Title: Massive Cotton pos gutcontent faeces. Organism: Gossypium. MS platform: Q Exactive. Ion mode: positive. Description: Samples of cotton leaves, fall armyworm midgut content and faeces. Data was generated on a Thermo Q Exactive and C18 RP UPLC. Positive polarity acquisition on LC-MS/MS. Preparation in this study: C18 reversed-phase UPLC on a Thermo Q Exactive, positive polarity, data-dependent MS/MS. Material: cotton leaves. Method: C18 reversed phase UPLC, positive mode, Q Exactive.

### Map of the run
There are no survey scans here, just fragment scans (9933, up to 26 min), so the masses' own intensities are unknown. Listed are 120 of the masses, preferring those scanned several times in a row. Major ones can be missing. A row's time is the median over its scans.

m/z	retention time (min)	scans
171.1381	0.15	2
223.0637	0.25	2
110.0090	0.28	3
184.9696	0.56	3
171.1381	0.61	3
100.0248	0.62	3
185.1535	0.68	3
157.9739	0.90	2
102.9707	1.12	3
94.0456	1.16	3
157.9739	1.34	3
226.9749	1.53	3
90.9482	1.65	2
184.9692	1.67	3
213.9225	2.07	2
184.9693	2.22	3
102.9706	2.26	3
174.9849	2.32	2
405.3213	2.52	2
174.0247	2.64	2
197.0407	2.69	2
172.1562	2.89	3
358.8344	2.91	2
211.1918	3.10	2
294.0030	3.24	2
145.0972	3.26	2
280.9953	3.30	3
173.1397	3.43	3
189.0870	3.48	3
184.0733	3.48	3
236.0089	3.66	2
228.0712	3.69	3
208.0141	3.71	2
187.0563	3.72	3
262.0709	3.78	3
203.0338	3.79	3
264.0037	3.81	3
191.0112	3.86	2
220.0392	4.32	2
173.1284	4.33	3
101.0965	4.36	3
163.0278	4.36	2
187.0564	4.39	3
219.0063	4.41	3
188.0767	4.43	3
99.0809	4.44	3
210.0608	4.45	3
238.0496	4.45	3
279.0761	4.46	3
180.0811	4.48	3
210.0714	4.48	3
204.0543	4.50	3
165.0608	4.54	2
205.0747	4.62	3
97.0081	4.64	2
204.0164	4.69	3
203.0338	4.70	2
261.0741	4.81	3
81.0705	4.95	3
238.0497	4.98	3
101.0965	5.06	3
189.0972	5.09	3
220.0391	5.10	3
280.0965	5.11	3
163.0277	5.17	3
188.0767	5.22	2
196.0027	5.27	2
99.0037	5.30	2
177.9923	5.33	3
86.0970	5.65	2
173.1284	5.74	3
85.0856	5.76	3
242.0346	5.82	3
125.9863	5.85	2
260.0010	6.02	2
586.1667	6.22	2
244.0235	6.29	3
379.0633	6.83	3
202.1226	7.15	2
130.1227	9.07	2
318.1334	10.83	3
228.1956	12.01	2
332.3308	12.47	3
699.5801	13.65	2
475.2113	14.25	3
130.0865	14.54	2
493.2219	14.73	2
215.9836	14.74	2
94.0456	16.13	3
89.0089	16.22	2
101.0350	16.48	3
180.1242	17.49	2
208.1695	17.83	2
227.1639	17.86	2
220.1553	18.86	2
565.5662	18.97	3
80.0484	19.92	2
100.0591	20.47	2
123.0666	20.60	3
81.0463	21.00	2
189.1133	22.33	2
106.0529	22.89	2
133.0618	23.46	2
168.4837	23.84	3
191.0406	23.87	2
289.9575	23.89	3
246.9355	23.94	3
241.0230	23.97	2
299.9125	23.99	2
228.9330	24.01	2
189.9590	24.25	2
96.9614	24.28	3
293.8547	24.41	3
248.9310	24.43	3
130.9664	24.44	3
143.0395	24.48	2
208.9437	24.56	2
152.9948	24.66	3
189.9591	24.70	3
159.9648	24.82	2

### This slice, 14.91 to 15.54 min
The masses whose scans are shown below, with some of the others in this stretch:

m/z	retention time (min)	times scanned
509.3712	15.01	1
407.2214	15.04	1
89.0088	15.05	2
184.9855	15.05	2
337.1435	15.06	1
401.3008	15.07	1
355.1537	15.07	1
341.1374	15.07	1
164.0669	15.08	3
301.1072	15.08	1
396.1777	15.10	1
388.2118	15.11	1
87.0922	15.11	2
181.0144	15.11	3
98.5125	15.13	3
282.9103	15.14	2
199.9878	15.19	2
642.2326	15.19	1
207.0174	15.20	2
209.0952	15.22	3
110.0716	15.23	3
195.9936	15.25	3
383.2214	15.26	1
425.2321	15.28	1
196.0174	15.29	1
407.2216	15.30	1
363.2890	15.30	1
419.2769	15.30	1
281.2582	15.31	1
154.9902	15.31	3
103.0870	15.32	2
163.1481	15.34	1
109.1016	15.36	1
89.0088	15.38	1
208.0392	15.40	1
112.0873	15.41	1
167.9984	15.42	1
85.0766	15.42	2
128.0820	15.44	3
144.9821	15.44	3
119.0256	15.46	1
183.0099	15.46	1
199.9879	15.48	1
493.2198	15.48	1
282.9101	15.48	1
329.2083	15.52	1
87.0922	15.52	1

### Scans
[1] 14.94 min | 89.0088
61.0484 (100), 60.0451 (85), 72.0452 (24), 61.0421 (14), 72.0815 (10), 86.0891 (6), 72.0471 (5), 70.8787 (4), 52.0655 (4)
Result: No formula scored well. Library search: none.

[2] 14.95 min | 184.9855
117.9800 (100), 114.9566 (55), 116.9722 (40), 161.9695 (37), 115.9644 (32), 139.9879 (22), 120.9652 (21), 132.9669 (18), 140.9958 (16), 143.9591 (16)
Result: Reads as inorganic or metal-containing ion.

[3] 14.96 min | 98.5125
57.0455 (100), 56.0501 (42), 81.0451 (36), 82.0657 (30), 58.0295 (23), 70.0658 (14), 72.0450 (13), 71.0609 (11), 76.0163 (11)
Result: No formula scored well. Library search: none.

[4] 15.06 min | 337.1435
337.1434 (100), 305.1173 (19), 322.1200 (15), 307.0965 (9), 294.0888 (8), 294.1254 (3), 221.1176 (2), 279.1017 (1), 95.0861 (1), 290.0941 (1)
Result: The ion is C21H21O4+.
Peaks: 337.1434: C21H21O4+ (precursor) | 305.1173: C20H17O3+ (loss of CH4O) | 294.1254: C19H18O3+• | 294.0888: C18H14O4+• | 279.1017: C18H15O3+ (loss of C3H6O) | 221.1176: C13H17O3+ (loss of C8H4O) | 95.0861: C7H11+

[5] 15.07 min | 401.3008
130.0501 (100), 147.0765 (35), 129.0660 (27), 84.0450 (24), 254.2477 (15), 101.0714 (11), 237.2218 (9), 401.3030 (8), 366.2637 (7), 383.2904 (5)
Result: C21H41N2O5+; most likely C21H40N2O5 as [M+H]+. No structure assigned.
Ranked candidates for C21H40N2O5 [M+H]+: CCCCCCCCC(O)CCCCCCC(=O)NC(CCC(N)=O)C(=O)O (in silico) (0.09) | 3-hydroxyhexadecanoyl glutamine, CCCCCCCCCCCCCC(O)CC(=O)NC(CCC(N)=O)C(=O)O (in silico) (0.07) | NC(=O)CCC(NC(=O)CCCCCCCCCCCCCCCO)C(=O)O (in silico) (0.05) | something else (0.79)
Peaks: 401.3030: C21H41N2O5+ (precursor) | 237.2218: C16H29O+ (loss of C5H12N2O4) | 147.0765: C5H11N2O3+ | 130.0501: C5H8NO3+ | 129.0660: C5H9N2O2+ | 101.0714: C4H9N2O+ | 84.0450: C4H6NO+

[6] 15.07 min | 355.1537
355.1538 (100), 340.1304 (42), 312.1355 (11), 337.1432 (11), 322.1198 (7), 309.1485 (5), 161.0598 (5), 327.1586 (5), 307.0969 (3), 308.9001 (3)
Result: C21H23O5+; most likely C21H22O5 as [M+H]+. No structure assigned.

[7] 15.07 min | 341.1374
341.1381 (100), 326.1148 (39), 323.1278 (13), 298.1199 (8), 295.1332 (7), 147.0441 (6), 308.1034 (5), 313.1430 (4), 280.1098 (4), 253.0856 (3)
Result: Best ion formula, uncertain: C20H21O5+.

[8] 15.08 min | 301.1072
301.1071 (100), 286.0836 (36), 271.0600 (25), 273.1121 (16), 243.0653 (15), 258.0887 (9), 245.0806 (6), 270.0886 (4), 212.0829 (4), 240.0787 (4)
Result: C17H17O5+; most likely C17H16O5 as [M+H]+. No structure assigned.
Ranked candidates for C17H16O5 [M+H]+: 2,4-dihydroxy-3,7-dimethoxy-6,9-dimethylphenalen-1-one, COC1=C(O)C(=O)c2c(C)cc(OC)c3c(C)cc(O)c1c23 (0.16) | COC1=CC(=O)c2cc3c(c(OC)c2C1=O)C=C(C)OC3C (in silico) (0.03) | something else (0.81)
Peaks: 301.1071: C17H17O5+ (precursor) | 286.0836: C16H14O5+• | 258.0887: C15H14O4+• | 243.0653: C14H11O4+ (loss of C3H6O)

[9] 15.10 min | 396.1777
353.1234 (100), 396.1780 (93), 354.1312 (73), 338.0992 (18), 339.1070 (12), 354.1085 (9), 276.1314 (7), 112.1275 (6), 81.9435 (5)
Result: Best ion formula, uncertain: C27H26NS+.
Ranked candidates for C27H25NS [M+H]+: Cc1cc(C)cc(-c2cc(CC(C)C)c3cc4c(cc3n2)sc2ccccc24)c1 (0.42) | something else (0.58)
Peaks: 396.1780: C27H26NS+ (precursor) | 354.1312: C24H20NS+ (loss of C3H6) | 353.1234: C24H19NS+•

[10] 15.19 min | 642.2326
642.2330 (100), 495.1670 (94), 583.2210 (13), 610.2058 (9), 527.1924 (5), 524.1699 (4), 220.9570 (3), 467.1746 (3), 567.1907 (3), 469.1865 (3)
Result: Candidate ion formulas, none certain: C28H40N3O12S+ 0.10. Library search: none.

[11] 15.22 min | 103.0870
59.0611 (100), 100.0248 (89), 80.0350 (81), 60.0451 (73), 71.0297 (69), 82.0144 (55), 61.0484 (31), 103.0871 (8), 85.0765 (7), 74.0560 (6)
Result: C4H11N2O+; most likely C4H10N2O as [M+H]+. No structure assigned. Some main peaks are unassigned, so the spectrum may be mixed.

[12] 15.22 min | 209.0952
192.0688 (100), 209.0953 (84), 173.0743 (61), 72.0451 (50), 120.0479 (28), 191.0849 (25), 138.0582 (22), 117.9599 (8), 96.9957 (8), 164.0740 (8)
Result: Best ion formula, uncertain: C7H17N2O3S+. The call may need more than this one scan.
Peaks: 209.0953: C7H17N2O3S+ (precursor) | 192.0688: C7H14NO3S+ (loss of NH3) | 191.0849: C7H15N2O2S+ (loss of H2O) | 173.0743: C7H13N2OS+ (loss of 2 H2O) | 164.0740: C6H14NO2S+ (loss of CH3NO) | 138.0582: C4H12NO2S+ (loss of C3H5NO) | 120.0479: C4H10NOS+ (loss of C3H7NO2) | 96.9957: CH5O3S+ (loss of C6H12N2) | 72.0451: C3H6NO+ (loss of C4H11NO2S)

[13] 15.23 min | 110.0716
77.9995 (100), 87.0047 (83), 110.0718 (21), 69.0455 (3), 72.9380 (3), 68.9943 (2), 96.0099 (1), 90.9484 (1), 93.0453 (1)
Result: The ion is C5H8N3+. A better scan would help confirm this. Some main peaks are unassigned, so the spectrum may be mixed.

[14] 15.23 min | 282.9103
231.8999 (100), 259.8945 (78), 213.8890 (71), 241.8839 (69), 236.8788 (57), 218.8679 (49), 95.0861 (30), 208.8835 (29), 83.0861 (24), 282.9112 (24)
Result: Reads as inorganic or metal-containing ion.

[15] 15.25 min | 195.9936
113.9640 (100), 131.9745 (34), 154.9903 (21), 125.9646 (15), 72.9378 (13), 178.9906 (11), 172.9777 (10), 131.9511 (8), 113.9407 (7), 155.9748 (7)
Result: Reads as inorganic or metal-containing ion.

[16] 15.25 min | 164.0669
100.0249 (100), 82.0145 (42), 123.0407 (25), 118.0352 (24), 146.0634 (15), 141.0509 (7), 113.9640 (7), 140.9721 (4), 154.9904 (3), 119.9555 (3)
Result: Likely magnesium adduct ion: MgC6H10N3O+.

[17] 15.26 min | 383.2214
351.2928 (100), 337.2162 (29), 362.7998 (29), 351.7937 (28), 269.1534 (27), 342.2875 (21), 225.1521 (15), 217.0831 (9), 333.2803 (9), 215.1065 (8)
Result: Losses from the precursor: CH2O2 to 337.2162. No formula scored well. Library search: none.

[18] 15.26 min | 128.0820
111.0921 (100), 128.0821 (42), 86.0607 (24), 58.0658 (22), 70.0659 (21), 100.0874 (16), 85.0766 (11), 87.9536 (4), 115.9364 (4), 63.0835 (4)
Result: Best ion formula, uncertain: C5H10N3O+.

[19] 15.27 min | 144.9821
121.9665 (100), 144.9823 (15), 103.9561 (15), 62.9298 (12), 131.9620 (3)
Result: Reads as inorganic or metal-containing ion.

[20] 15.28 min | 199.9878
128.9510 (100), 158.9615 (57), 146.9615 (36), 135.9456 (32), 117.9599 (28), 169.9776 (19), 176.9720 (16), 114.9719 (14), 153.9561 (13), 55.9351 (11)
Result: Reads as inorganic or metal-containing ion.

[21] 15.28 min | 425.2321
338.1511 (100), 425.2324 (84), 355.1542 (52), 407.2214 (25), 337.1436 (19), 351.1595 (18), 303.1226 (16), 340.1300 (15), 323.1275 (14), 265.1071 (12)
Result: C26H33O5+; most likely C26H32O5 as [M+H]+. No structure assigned.

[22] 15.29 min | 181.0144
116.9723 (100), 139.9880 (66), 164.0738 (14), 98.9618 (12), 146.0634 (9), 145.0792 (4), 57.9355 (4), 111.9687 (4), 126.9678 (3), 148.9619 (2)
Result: Reads as inorganic or metal-containing ion.

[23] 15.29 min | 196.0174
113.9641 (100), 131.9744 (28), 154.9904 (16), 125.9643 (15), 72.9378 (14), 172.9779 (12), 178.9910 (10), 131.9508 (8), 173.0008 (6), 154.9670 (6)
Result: Reads as inorganic or metal-containing ion.

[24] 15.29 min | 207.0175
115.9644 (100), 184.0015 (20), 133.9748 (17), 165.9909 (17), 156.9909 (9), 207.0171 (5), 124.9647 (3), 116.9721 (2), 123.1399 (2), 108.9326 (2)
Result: Reads as inorganic or metal-containing ion.

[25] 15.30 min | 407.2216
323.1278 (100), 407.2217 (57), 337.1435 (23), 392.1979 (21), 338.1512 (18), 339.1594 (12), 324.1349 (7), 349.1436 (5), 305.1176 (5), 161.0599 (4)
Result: Best ion formula, uncertain: C26H31O4+.

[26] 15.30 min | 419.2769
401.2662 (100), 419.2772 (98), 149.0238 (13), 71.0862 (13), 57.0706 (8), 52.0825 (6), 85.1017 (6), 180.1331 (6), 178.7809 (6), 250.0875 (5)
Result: Low-mass fragments fit 85.1017 C6H13+, 71.0862 C5H11+, 57.0706 C4H9+. No formula scored well. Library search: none.

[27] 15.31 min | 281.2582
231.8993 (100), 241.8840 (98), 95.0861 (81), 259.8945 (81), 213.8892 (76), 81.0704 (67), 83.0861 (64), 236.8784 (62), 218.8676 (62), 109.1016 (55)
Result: Low-mass fragments fit 109.1016 C8H13+, 95.0861 C7H11+, 83.0861 C6H11+, 81.0704 C6H9+. No formula scored well. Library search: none.

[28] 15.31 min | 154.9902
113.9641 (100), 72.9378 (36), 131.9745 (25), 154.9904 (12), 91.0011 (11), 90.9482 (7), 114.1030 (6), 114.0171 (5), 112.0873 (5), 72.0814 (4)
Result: Reads as inorganic or metal-containing ion.

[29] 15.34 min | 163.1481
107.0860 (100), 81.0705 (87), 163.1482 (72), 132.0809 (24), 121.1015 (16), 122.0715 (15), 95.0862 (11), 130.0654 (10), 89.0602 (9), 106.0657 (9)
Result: The ion is C12H19+.
Peaks: 163.1482: C12H19+ (precursor) | 121.1015: C9H13+ (loss of C3H6) | 107.0860: C8H11+ (loss of C4H8) | 95.0862: C7H11+ (loss of C5H8) | 81.0705: C6H9+ (loss of C6H10)

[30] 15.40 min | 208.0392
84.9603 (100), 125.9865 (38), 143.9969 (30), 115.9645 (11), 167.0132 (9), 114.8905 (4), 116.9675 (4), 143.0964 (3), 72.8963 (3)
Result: Likely calcium adduct ion: CaC7H10N3O2+.

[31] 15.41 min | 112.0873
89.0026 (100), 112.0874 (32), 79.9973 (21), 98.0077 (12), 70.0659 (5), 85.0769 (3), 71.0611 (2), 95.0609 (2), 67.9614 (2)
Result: C5H10N3+; most likely C5H9N3 as [M+H]+. No structure assigned. Some main peaks are unassigned, so the spectrum may be mixed.

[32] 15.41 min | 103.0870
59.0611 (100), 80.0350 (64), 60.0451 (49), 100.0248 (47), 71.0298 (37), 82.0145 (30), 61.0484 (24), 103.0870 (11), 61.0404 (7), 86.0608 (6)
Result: C4H11N2O+; most likely C4H10N2O as [M+H]+. No structure assigned. Some main peaks are unassigned, so the spectrum may be mixed.

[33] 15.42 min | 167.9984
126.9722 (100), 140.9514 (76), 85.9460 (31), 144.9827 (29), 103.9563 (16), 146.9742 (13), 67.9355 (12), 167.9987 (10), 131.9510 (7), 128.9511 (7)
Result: Reads as inorganic or metal-containing ion.

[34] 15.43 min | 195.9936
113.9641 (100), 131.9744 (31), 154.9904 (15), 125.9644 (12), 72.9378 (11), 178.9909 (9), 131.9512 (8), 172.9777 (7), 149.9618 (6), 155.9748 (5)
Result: Reads as inorganic or metal-containing ion.

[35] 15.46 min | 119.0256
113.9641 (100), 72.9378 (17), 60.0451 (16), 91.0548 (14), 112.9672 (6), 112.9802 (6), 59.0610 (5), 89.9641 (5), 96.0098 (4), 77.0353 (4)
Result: Reads as inorganic or metal-containing ion.

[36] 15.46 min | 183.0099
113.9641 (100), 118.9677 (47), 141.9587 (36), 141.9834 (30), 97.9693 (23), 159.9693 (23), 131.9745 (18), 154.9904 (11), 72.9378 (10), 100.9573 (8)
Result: Reads as inorganic or metal-containing ion.

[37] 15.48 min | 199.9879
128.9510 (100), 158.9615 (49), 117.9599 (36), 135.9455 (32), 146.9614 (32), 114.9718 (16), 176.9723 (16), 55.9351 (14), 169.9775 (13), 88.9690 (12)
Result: Reads as inorganic or metal-containing ion.

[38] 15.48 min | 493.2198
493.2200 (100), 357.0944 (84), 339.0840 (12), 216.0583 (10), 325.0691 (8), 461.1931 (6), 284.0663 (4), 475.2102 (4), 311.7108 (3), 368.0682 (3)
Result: C27H34NaO7+; most likely C27H34O7 as [M+Na]+. No structure assigned.

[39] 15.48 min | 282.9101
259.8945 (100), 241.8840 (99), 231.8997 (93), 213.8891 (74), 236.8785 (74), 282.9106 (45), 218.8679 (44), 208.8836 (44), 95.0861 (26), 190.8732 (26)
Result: Reads as inorganic or metal-containing ion.

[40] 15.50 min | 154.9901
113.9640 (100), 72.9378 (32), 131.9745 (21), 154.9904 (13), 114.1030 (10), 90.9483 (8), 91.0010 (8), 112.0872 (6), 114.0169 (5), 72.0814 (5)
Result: Reads as inorganic or metal-containing ion.

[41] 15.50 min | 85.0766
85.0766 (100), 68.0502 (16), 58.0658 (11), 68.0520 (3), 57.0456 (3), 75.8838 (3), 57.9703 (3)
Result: C4H9N2+; most likely C4H8N2 as [M+H]+. No structure assigned.
Peaks: 85.0766: C4H9N2+ (precursor) | 68.0502: C4H6N+ (loss of NH3) | 58.0658: C3H8N+ (loss of HCN) | 57.0456: C2H5N2+ (loss of C2H4)

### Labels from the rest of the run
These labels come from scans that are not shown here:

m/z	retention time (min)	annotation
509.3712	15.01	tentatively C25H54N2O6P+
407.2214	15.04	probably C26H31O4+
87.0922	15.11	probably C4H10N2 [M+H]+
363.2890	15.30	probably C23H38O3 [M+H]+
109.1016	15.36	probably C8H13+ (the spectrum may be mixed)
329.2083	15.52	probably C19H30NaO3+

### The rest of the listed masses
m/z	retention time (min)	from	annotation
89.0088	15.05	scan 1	no label
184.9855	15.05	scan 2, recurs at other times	probably an inorganic or metal-containing ion (perhaps background, or a peak's tail)
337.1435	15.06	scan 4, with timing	probably [M+H-H2O]+ of the molecule that gives 355.1537 (C21H22O5)
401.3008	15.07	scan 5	probably C21H40N2O5 [M+H]+
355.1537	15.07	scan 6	probably C21H22O5 [M+H]+
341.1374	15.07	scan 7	tentatively C20H21O5+
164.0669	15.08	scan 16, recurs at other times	probably a magnesium adduct ion (perhaps background, or a peak's tail)
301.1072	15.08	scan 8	probably C17H16O5 [M+H]+
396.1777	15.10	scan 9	tentatively C27H26NS+
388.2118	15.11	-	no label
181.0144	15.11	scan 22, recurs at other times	probably an inorganic or metal-containing ion (perhaps background, or a peak's tail)
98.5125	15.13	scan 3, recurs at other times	no label (perhaps background, or a peak's tail)
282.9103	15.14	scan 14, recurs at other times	probably an inorganic or metal-containing ion (perhaps background, or a peak's tail)
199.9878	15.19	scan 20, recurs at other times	probably an inorganic or metal-containing ion (perhaps background, or a peak's tail)
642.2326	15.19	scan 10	no label
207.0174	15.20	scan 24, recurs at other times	probably an inorganic or metal-containing ion (perhaps background, or a peak's tail)
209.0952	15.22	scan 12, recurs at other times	tentatively C7H17N2O3S+ (perhaps background, or a peak's tail)
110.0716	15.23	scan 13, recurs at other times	probably C5H8N3+ (the spectrum may be mixed) (perhaps background, or a peak's tail)
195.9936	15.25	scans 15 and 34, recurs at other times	probably an inorganic or metal-containing ion (perhaps background, or a peak's tail)
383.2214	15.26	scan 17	no label
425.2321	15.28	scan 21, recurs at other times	probably C26H32O5 [M+H]+ (perhaps background, or a peak's tail)
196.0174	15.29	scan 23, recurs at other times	probably an inorganic or metal-containing ion (perhaps background, or a peak's tail)
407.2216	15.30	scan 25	tentatively C26H31O4+
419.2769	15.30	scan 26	no label
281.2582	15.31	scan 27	no label
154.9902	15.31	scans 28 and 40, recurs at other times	probably an inorganic or metal-containing ion (perhaps background, or a peak's tail)
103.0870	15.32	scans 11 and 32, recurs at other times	probably C4H10N2O [M+H]+ (the spectrum may be mixed) (perhaps background, or a peak's tail)
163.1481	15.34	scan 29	C12H19+
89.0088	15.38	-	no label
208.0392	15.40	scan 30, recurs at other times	probably a calcium adduct ion (perhaps background, or a peak's tail)
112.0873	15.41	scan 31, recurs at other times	probably C5H9N3 [M+H]+ (the spectrum may be mixed) (perhaps background, or a peak's tail)
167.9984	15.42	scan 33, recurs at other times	probably an inorganic or metal-containing ion (perhaps background, or a peak's tail)
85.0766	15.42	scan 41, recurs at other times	probably C4H8N2 [M+H]+ (perhaps background, or a peak's tail)
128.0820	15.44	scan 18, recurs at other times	tentatively C5H10N3O+ (perhaps background, or a peak's tail)
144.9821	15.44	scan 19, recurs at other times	probably an inorganic or metal-containing ion (perhaps background, or a peak's tail)
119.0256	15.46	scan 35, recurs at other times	probably an inorganic or metal-containing ion (perhaps background, or a peak's tail)
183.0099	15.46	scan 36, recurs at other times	probably an inorganic or metal-containing ion (perhaps background, or a peak's tail)
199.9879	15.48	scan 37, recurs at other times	probably an inorganic or metal-containing ion (perhaps background, or a peak's tail)
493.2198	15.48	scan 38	probably C27H34O7 [M+Na]+
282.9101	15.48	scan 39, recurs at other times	probably an inorganic or metal-containing ion (perhaps background, or a peak's tail)
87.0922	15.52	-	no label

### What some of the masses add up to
- At 15.07 min, 2 masses probably come from one molecule, C21H22O5: 355.1537 [M+H]+ and 337.1435 [M+H-H2O]+.